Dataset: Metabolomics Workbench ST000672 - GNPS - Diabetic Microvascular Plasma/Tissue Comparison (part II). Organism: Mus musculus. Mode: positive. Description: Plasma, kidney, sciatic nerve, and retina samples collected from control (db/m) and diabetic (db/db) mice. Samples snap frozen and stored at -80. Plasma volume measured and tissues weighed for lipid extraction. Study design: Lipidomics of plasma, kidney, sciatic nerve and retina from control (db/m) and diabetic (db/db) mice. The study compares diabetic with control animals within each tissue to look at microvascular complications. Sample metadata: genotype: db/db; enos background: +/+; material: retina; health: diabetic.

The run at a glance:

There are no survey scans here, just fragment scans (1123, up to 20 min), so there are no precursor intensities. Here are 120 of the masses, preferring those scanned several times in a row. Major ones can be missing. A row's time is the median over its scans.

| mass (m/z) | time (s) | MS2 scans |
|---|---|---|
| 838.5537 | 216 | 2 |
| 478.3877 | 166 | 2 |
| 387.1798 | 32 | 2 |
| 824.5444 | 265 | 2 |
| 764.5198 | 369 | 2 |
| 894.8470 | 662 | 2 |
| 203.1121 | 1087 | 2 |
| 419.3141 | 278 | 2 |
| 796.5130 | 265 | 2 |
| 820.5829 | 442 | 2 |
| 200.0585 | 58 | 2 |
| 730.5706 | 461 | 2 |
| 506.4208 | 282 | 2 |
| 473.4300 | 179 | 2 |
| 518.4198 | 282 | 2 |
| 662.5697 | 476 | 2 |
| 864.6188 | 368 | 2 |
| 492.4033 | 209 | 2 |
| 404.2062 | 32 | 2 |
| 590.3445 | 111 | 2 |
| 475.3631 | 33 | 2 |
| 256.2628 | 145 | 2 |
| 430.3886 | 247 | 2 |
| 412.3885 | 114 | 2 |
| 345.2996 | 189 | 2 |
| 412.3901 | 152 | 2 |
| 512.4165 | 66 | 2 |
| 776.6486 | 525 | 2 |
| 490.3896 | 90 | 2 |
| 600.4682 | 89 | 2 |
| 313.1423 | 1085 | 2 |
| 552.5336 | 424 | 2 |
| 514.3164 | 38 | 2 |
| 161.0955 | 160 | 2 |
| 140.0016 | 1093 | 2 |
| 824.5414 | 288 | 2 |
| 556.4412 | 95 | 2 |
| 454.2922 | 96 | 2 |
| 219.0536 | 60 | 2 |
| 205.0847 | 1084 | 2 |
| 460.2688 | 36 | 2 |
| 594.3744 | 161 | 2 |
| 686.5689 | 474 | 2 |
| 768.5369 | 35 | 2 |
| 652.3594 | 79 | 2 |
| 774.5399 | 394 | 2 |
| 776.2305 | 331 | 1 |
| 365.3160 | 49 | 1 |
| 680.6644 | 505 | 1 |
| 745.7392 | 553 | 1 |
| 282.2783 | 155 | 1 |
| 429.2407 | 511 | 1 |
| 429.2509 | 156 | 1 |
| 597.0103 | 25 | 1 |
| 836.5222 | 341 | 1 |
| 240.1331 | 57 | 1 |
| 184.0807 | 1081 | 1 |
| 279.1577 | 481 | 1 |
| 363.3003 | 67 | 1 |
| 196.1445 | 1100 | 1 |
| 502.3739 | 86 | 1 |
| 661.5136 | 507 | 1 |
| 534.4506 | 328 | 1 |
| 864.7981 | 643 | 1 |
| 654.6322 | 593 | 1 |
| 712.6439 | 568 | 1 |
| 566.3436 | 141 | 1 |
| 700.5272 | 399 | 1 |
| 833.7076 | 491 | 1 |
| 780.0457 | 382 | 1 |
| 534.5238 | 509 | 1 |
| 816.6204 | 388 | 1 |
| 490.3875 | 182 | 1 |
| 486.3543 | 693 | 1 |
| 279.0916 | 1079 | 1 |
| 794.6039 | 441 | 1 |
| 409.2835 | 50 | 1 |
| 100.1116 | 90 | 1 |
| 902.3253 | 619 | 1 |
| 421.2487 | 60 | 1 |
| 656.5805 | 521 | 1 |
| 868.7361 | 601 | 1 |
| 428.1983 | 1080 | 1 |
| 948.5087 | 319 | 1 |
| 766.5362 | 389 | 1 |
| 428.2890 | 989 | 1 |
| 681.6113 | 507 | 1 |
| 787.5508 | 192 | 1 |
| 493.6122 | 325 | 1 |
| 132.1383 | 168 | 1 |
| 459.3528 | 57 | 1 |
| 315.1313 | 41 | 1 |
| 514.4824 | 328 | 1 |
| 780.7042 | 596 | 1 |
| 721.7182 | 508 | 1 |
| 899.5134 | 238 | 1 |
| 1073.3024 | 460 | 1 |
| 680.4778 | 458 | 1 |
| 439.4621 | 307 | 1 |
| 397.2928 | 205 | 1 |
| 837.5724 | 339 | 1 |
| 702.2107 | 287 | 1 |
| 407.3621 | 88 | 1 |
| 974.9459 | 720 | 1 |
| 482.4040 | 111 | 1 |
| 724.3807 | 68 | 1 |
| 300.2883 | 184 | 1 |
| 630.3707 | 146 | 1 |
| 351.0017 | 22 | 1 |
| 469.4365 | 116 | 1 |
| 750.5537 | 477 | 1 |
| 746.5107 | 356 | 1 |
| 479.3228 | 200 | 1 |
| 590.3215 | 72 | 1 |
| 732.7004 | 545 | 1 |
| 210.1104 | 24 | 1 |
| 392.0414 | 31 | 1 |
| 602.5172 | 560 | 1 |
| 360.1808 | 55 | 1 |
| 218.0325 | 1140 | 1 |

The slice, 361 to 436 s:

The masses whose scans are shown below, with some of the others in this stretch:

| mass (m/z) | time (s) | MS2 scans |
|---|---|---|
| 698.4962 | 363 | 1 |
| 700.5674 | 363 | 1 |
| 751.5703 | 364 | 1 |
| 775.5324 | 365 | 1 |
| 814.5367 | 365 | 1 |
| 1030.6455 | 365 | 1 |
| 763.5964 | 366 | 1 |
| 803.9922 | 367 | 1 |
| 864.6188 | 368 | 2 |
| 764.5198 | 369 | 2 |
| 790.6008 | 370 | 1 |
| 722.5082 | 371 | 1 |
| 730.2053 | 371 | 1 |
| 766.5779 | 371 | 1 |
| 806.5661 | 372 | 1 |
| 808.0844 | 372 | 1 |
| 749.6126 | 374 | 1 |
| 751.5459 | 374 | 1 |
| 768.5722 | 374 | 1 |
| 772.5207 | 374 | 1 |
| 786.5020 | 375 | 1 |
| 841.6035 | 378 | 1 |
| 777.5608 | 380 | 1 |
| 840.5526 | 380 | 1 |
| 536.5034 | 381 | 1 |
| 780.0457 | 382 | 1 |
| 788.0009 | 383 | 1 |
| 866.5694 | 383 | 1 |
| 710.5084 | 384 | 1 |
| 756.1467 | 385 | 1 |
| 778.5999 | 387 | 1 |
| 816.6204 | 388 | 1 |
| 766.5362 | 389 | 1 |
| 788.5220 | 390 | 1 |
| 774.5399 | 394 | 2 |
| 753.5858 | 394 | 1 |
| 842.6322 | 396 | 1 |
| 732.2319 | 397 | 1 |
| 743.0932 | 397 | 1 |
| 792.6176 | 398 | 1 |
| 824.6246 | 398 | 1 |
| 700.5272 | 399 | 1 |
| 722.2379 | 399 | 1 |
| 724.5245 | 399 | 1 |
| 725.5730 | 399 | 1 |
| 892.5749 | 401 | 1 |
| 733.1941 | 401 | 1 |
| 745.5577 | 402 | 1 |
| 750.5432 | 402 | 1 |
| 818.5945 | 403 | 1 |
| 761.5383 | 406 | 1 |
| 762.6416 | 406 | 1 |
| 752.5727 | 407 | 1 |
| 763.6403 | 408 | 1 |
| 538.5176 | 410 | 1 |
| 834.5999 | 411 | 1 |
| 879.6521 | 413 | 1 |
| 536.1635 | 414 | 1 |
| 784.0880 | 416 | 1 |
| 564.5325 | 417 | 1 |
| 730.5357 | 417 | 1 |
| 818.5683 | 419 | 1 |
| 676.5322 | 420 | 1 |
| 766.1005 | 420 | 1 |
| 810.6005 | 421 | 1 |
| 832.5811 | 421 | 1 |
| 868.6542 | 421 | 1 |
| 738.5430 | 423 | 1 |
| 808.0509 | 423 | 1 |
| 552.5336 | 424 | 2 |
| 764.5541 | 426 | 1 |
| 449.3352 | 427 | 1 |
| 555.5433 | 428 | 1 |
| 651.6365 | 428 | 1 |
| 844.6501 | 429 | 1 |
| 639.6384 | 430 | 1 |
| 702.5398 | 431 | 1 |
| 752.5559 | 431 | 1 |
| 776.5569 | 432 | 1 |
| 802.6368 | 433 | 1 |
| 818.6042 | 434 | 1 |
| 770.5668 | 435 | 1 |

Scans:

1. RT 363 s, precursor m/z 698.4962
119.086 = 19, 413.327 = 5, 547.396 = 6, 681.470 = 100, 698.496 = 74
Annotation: Best ion formula, uncertain: C42H68NO7+. (p = 0.58).
Structure candidates for C42H64O7 [M+NH4]+, most likely first:
CCCCCCCCCCCCCCCCCC(=O)OCC(O)C1OC(c2ccc(C)c(C)c2)OC2COC(c3ccc(C)c(C)c3)OC21 (14%)
something else (86%)
Annotated peaks:
119.086: C9H11+
413.327: C24H45O5+
547.396: C33H55O6+
681.470: C42H65O7+ loss of NH3
698.496: C42H68NO7+ (precursor)

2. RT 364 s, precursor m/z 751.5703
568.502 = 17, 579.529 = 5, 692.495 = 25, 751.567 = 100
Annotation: Likely the lipid SM 36:2;O2 (C41H81N2O6P, [M+Na]+). (p = 0.79).
Annotated peaks:
692.495: C38H72NNaO6P+ loss of C3H9N
751.567: C41H81N2NaO6P+ (precursor)

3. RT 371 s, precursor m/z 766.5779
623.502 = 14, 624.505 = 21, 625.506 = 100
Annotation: Best ion formula, uncertain: C44H81NO7P+.

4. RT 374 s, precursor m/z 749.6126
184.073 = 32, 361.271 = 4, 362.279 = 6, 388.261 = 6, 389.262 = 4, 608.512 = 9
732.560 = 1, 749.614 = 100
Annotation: Ranked ion formulas (unconfirmed): C41H86N2O7P+, score 0.14. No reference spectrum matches.

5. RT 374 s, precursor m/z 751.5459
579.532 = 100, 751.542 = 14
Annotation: Best ion formula, uncertain: C40H80O10P+.
Annotated peaks:
579.532: C37H71O4+
751.542: C40H80O10P+ (precursor)

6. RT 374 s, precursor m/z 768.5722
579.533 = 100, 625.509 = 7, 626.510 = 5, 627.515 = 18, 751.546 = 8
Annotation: Level 3: PG 34:0 | C40H79O10P | [M+NH4]+.
Annotated peaks:
579.533: C37H71O4+
626.510: C33H73NO7P+
751.546: C40H80O10P+ loss of NH3

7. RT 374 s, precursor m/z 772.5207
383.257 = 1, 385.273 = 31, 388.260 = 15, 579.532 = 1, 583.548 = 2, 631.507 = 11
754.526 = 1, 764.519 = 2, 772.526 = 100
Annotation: Likely the lipid PE O-40:9 (C45H74NO7P, [M+H]+). (p = 0.71).
Annotated peaks:
388.260: C20H39NO4P+
579.532: C37H71O4+
583.548: C40H71O2+
772.526: C45H75NO7P+ (precursor)

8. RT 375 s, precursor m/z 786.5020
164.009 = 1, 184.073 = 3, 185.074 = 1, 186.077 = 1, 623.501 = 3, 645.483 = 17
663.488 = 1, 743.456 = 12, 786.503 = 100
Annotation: Best ion formula, uncertain: C43H74NNaO8P+.

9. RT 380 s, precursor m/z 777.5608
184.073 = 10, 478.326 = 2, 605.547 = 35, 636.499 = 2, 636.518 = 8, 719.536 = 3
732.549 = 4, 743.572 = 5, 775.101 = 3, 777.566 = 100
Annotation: Ion C42H82O10P+, likely [M+H]+ of C42H81O10P; structure open. (p = 0.76). Likely class: Glycerophospholipids.
Annotated peaks:
605.547: C39H73O4+
777.566: C42H82O10P+ (precursor)

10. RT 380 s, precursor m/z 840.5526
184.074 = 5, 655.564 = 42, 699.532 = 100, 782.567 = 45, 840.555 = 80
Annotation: Lipid: PE 44:10 (C49H78NO8P, [M+H]+).
Annotated peaks:
655.564: C43H75O4+
840.555: C49H79NO8P+ (precursor)

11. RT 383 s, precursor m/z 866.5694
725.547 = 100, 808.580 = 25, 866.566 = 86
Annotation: The ion is C51H81NO8P+.

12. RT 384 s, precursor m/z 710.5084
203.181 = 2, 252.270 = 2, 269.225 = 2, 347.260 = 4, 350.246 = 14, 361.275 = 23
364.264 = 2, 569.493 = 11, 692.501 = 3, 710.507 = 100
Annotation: The ion is C40H73NO7P+. (p = 0.99).
Annotated peaks:
252.270: C17H34N+
269.225: C20H29+
347.260: C22H35O3+
361.275: C23H37O3+
364.264: C25H34NO+
569.493: C38H65O3+
692.501: C40H71NO6P+ loss of H2O
710.507: C40H73NO7P+ (precursor)

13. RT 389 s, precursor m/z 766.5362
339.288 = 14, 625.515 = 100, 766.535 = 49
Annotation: [M+H]+ of PE 38:5, C43H76NO8P (rule-based lipid annotation).
Annotated peaks:
339.288: C21H39O3+
766.535: C43H77NO8P+ (precursor)

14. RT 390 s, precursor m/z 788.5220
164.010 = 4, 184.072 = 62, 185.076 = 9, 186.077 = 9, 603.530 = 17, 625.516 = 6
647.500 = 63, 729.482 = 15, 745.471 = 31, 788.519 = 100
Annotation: Elutes with scan 13, and together they fit one molecule, C43H76NO8P, as [M+H]+ there and [M+Na]+ here. The ion is then C43H76NNaO8P+.
Annotated peaks:
647.500: C41H68NaO4+
788.519: C43H76NNaO8P+ (precursor)

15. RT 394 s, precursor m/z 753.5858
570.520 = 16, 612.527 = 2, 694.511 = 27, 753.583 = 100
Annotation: Lipid SM 36:1;O2 (C41H83N2O6P, [M+Na]+); chains and positions are not fixed. (p = 0.95).
Annotated peaks:
694.511: C38H74NNaO6P+ loss of C3H9N
753.583: C41H83N2NaO6P+ (precursor)

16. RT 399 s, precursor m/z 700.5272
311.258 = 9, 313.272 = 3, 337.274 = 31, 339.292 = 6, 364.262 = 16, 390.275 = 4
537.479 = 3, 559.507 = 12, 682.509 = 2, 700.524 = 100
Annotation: A weak lead: PE O-34:3, C39H74NO7P, [M+H]+. (p = 0.55).
Annotated peaks:
311.258: C19H35O3+
313.272: C19H37O3+
337.274: C21H37O3+
390.275: C20H41NO4P+
559.507: C37H67O3+
700.524: C39H75NO7P+ (precursor)

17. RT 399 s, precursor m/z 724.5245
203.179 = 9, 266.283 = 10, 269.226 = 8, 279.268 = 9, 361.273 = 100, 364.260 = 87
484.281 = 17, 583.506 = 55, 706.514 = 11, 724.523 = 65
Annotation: A weak lead: PE O-36:5, C41H74NO7P, [M+H]+. (p = 0.59).
Annotated peaks:
203.179: C15H23+
266.283: C18H36N+
269.226: C20H29+
279.268: C19H35O+
361.273: C23H37O3+
364.260: C18H39NO4P+
484.281: C25H43NO6P+
583.506: C39H67O3+
706.514: C41H73NO6P+ loss of H2O
724.523: C41H75NO7P+ (precursor)

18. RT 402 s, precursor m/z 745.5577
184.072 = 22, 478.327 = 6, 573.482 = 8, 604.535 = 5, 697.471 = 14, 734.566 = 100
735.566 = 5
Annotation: Best ion formula, uncertain: C43H78NaO8+. Another ion of the same compound would help confirm this. Some main peaks are unassigned, so the spectrum may be mixed.

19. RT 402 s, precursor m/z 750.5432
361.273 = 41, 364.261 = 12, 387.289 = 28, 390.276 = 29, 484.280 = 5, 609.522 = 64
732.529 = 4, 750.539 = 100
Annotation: The ion is C43H77NO7P+. (p = 0.99). Likely class: Glycerophospholipids.
Annotated peaks:
361.273: C23H37O3+
387.289: C25H39O3+
390.276: C20H41NO4P+
484.280: C25H43NO6P+
732.529: C43H75NO6P+ loss of H2O
750.539: C43H77NO7P+ (precursor)

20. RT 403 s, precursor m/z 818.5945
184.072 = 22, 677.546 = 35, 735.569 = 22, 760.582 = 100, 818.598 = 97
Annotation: A weak lead: PC O-40:8, C48H82NO7P, [M+H]+. What was isolated is the M+2 isotope of that ion. (p = 0.65)

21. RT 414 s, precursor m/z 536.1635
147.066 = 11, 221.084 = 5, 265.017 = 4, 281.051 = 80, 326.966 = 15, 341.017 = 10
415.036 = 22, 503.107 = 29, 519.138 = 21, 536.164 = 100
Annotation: Likely siloxane background ion. (p = 0.95)

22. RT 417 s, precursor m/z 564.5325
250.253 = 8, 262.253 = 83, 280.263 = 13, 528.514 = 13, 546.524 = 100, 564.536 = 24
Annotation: A weak lead: Cer 36:2;O2, C36H69NO3, [M+H]+. (p = 0.58).
Annotated peaks:
250.253: C17H32N+
262.253: C18H32N+
280.263: C18H34NO+
528.514: C36H66NO+ loss of 2 H2O
546.524: C36H68NO2+ loss of H2O
564.536: C36H70NO3+ (precursor)

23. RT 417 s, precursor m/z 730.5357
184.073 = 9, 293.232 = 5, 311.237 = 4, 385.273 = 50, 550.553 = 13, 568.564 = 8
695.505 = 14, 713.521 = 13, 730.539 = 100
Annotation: diacylglycerol; DG 22:6_22:6; C47H68O5; [M+NH4]+.
Annotated peaks:
293.232: C15H33O5+
311.237: C22H31O+
385.273: C25H37O3+
695.505: C47H67O4+ loss of H2O + NH3
730.539: C47H72NO5+ (precursor)

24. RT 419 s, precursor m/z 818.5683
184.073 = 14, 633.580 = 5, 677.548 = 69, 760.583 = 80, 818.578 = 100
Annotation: Formula only (level 4): ion C47H81NO8P+; adduct uncertain.
Annotated peaks:
184.073: C5H15NO4P+
633.580: C41H77O4+
818.578: C47H81NO8P+ (precursor)

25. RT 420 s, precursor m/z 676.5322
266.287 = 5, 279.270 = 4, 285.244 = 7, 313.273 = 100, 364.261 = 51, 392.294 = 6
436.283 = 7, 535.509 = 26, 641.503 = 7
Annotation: A weak lead: PE O-32:1, C37H74NO7P, [M+H]+. (p = 0.62).
Annotated peaks:
279.270: C19H35O+
313.273: C19H37O3+
392.294: C20H43NO4P+
436.283: C21H43NO6P+
535.509: C35H67O3+

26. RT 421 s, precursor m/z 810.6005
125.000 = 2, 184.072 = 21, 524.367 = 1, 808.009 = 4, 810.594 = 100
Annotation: Level 3: PC 38:4 | C46H84NO8P | [M+H]+.
Annotated peaks:
125.000: C2H6O4P+
184.072: C5H15NO4P+
524.367: C26H55NO7P+
810.594: C46H85NO8P+ (precursor)

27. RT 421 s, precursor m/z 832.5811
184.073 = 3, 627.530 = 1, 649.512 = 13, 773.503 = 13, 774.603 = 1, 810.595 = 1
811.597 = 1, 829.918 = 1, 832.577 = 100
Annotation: Comes out with scan 26, and the two masses fit one molecule, C46H84NO8P, as [M+H]+ there and [M+Na]+ here. That would make the ion C46H84NNaO8P+.

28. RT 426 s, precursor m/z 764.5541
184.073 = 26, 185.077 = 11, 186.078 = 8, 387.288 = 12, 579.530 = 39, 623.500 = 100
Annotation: Ion C44H79NO7P+, likely [M+H]+ of C44H78NO7P; structure open. This scan alone may not settle the call. (p = 0.79).
Annotated peaks:
184.073: C5H15NO4P+
387.288: C25H39O3+

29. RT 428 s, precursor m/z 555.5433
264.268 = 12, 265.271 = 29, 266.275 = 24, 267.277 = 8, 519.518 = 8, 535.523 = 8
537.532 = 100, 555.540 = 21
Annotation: Neutral losses: H2O to 537.532. Ranked ion formulas (unconfirmed): C34H71N2O3+, score 0.95. Top candidate: [M+H]+ of C34H70N2O3. Assuming C34H71N2O3+: assigned product ions: 537.532 C34H69N2O2+, 264.268 C18H34N+. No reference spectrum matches.

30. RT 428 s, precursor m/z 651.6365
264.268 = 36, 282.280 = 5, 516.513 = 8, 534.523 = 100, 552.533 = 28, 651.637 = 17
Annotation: Lipid Cer 41:2;O2 (C41H79NO3, [M+NH4]+); chains and positions are not fixed. (p = 0.91).
Annotated peaks:
264.268: C18H34N+
282.280: C18H36NO+
534.523: C35H68NO2+
552.533: C35H70NO3+ loss of C6H13N
651.637: C41H83N2O3+ (precursor)

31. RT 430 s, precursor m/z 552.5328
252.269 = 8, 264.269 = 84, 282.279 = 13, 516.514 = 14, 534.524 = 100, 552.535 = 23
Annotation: Lipid: Cer 18:1;O2/17:0 (C35H69NO3, [M+H]+). Double-bond positions are not determined.
Annotated peaks:
252.269: C17H34N+
264.269: C18H34N+
282.279: C18H36NO+
516.514: C35H66NO+ loss of 2 H2O
534.524: C35H68NO2+ loss of H2O
552.535: C35H70NO3+ (precursor)

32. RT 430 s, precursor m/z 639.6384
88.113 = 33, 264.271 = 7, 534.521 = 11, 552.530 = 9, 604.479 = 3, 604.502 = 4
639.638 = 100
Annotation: By mass alone: 88.113 C5H14N+. Ranked ion formulas (unconfirmed): C40H83N2O3+, score 0.17. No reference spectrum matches.

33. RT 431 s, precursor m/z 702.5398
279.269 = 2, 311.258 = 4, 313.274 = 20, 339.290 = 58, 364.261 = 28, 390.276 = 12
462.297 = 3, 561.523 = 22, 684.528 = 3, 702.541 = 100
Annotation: Ion C39H77NO7P+, likely [M+H]+ of C39H76NO7P; structure open. (p = 1.00). Likely class: Glycerophospholipids.
Annotated peaks:
279.269: C19H35O+
311.258: C19H35O3+
313.274: C19H37O3+
339.290: C21H39O3+
390.276: C20H41NO4P+
462.297: C23H45NO6P+
561.523: C37H69O3+
684.528: C39H75NO6P+ loss of H2O
702.541: C39H77NO7P+ (precursor)

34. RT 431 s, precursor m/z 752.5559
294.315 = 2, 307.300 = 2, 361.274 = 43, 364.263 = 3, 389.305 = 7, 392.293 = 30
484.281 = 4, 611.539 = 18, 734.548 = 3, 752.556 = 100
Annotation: Lipid PE O-38:5 (C43H78NO7P, [M+H]+); chains and positions are not fixed. (p = 0.99).
Annotated peaks:
294.315: C20H40N+
307.300: C21H39O+
361.274: C23H37O3+
389.305: C25H41O3+
484.281: C25H43NO6P+
611.539: C41H71O3+
734.548: C43H77NO6P+ loss of H2O
752.556: C43H79NO7P+ (precursor)

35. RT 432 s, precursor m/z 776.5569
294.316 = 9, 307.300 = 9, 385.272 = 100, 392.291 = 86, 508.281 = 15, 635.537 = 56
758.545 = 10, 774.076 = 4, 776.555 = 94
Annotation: A weak lead: PE O-40:7, C45H78NO7P, [M+H]+. (p = 0.51).
Annotated peaks:
294.316: C20H40N+
307.300: C21H39O+
392.291: C20H43NO4P+
508.281: C27H43NO6P+
758.545: C45H77NO6P+ loss of H2O
776.555: C45H79NO7P+ (precursor)

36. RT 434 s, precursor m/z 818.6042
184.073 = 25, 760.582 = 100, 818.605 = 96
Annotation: A weak lead: PC O-40:7, C48H84NO7P, [M+H]+. (p = 0.70).
Annotated peaks:
184.073: C5H15NO4P+
760.582: C46H81O6P+•
818.605: C48H85NO7P+ (precursor)

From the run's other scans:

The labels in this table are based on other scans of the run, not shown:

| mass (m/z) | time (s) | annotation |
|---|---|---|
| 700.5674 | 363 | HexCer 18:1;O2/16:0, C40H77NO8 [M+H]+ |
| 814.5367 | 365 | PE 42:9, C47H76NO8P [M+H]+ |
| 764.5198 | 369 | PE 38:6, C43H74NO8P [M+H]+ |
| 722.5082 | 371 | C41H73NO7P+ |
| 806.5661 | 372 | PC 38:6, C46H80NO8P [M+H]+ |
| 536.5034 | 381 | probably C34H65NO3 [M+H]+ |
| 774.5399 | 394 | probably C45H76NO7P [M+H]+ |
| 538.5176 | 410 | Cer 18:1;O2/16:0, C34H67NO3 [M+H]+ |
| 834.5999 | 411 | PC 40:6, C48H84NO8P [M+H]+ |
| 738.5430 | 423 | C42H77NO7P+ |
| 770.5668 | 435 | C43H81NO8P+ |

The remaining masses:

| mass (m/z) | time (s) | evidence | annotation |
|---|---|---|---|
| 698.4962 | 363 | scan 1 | tentatively C42H68NO7+ |
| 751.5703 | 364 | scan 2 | likely SM 36:2;O2, C41H81N2O6P [M+Na]+ |
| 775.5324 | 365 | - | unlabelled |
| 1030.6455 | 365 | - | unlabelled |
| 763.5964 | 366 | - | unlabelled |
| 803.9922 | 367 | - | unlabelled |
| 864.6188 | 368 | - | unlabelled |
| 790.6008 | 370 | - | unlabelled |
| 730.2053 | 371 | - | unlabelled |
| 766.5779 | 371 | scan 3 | tentatively C44H81NO7P+ |
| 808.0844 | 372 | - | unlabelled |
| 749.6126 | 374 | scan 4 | unlabelled |
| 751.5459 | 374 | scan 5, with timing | probably [M+H]+ of the molecule that gives 768.5722 (PG 34:0 or its isomer BMP) |
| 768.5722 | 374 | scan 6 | PG 34:0 or its isomer BMP, C40H79O10P [M+NH4]+ |
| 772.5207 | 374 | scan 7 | likely PE O-40:9, C45H74NO7P [M+H]+ |
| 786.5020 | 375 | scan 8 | tentatively C43H74NNaO8P+ |
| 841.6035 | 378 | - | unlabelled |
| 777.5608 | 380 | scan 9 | probably C42H81O10P [M+H]+ |
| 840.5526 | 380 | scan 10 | PE 44:10, C49H78NO8P [M+H]+ |
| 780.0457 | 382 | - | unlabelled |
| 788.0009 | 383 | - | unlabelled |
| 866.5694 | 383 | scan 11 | probably C51H81NO8P+ |
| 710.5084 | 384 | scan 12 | C40H73NO7P+ |
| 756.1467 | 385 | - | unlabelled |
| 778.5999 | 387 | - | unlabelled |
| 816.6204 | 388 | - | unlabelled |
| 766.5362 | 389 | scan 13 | PE 38:5, C43H76NO8P [M+H]+ |
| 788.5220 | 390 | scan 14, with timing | probably [M+Na]+ of the molecule that gives 766.5362 (PE 38:5) |
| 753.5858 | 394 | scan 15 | SM 36:1;O2, C41H83N2O6P [M+Na]+ |
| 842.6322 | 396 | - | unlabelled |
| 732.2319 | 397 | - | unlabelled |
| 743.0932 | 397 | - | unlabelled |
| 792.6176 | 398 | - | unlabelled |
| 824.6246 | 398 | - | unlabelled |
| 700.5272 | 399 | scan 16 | tentatively PE O-34:3, C39H74NO7P [M+H]+ |
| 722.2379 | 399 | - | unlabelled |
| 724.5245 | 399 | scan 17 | tentatively PE O-36:5, C41H74NO7P [M+H]+ |
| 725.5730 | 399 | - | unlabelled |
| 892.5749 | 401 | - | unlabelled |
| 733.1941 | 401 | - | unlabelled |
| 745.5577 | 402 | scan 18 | tentatively C43H78NaO8+ (the spectrum may be mixed) |
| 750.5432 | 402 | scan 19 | C43H77NO7P+ |
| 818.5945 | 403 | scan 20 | perhaps an isotope peak of C48H83NO7P+ |
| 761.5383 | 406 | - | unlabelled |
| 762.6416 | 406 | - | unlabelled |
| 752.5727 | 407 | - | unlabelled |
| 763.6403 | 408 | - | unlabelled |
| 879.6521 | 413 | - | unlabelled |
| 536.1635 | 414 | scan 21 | probably a siloxane background ion |
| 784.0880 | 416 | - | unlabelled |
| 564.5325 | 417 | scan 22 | tentatively Cer 36:2;O2, C36H69NO3 [M+H]+ |
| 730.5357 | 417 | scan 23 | DG 22:6_22:6, C47H68O5 [M+NH4]+ |
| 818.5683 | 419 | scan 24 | C47H81NO8P+ |
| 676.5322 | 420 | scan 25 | tentatively PE O-32:1, C37H74NO7P [M+H]+ |
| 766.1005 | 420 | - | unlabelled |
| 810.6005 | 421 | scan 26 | PC 38:4, C46H84NO8P [M+H]+ |
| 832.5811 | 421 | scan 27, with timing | probably [M+Na]+ of the molecule that gives 810.6005 (PC 38:4) |
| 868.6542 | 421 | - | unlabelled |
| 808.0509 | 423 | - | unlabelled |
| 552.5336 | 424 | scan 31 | Cer 18:1;O2/17:0, C35H69NO3 [M+H]+ |
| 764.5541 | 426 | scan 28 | probably C44H78NO7P [M+H]+ |
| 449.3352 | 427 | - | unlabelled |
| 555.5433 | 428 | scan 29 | unlabelled |
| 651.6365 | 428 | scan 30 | Cer 41:2;O2, C41H79NO3 [M+NH4]+ |
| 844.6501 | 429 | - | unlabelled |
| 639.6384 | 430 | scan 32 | unlabelled |
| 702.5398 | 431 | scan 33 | probably C39H76NO7P [M+H]+ |
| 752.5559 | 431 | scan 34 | PE O-38:5, C43H78NO7P [M+H]+ |
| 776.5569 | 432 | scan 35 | tentatively PE O-40:7, C45H78NO7P [M+H]+ |
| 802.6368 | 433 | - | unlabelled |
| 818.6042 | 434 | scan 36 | tentatively PC O-40:7, C48H84NO7P [M+H]+ |

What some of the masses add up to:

- At 374 s, 2 masses probably come from one molecule, PG 34:0 or its isomer BMP (C40H79O10P): 768.5722 [M+NH4]+ and 751.5459 [M+H]+.
- At 389 s, 2 masses probably come from one molecule, PE 38:5 (C43H76NO8P): 766.5362 [M+H]+ and 788.5220 [M+Na]+.
- At 421 s, 2 masses probably come from one molecule, PC 38:4 (C46H84NO8P): 810.6005 [M+H]+ and 832.5811 [M+Na]+.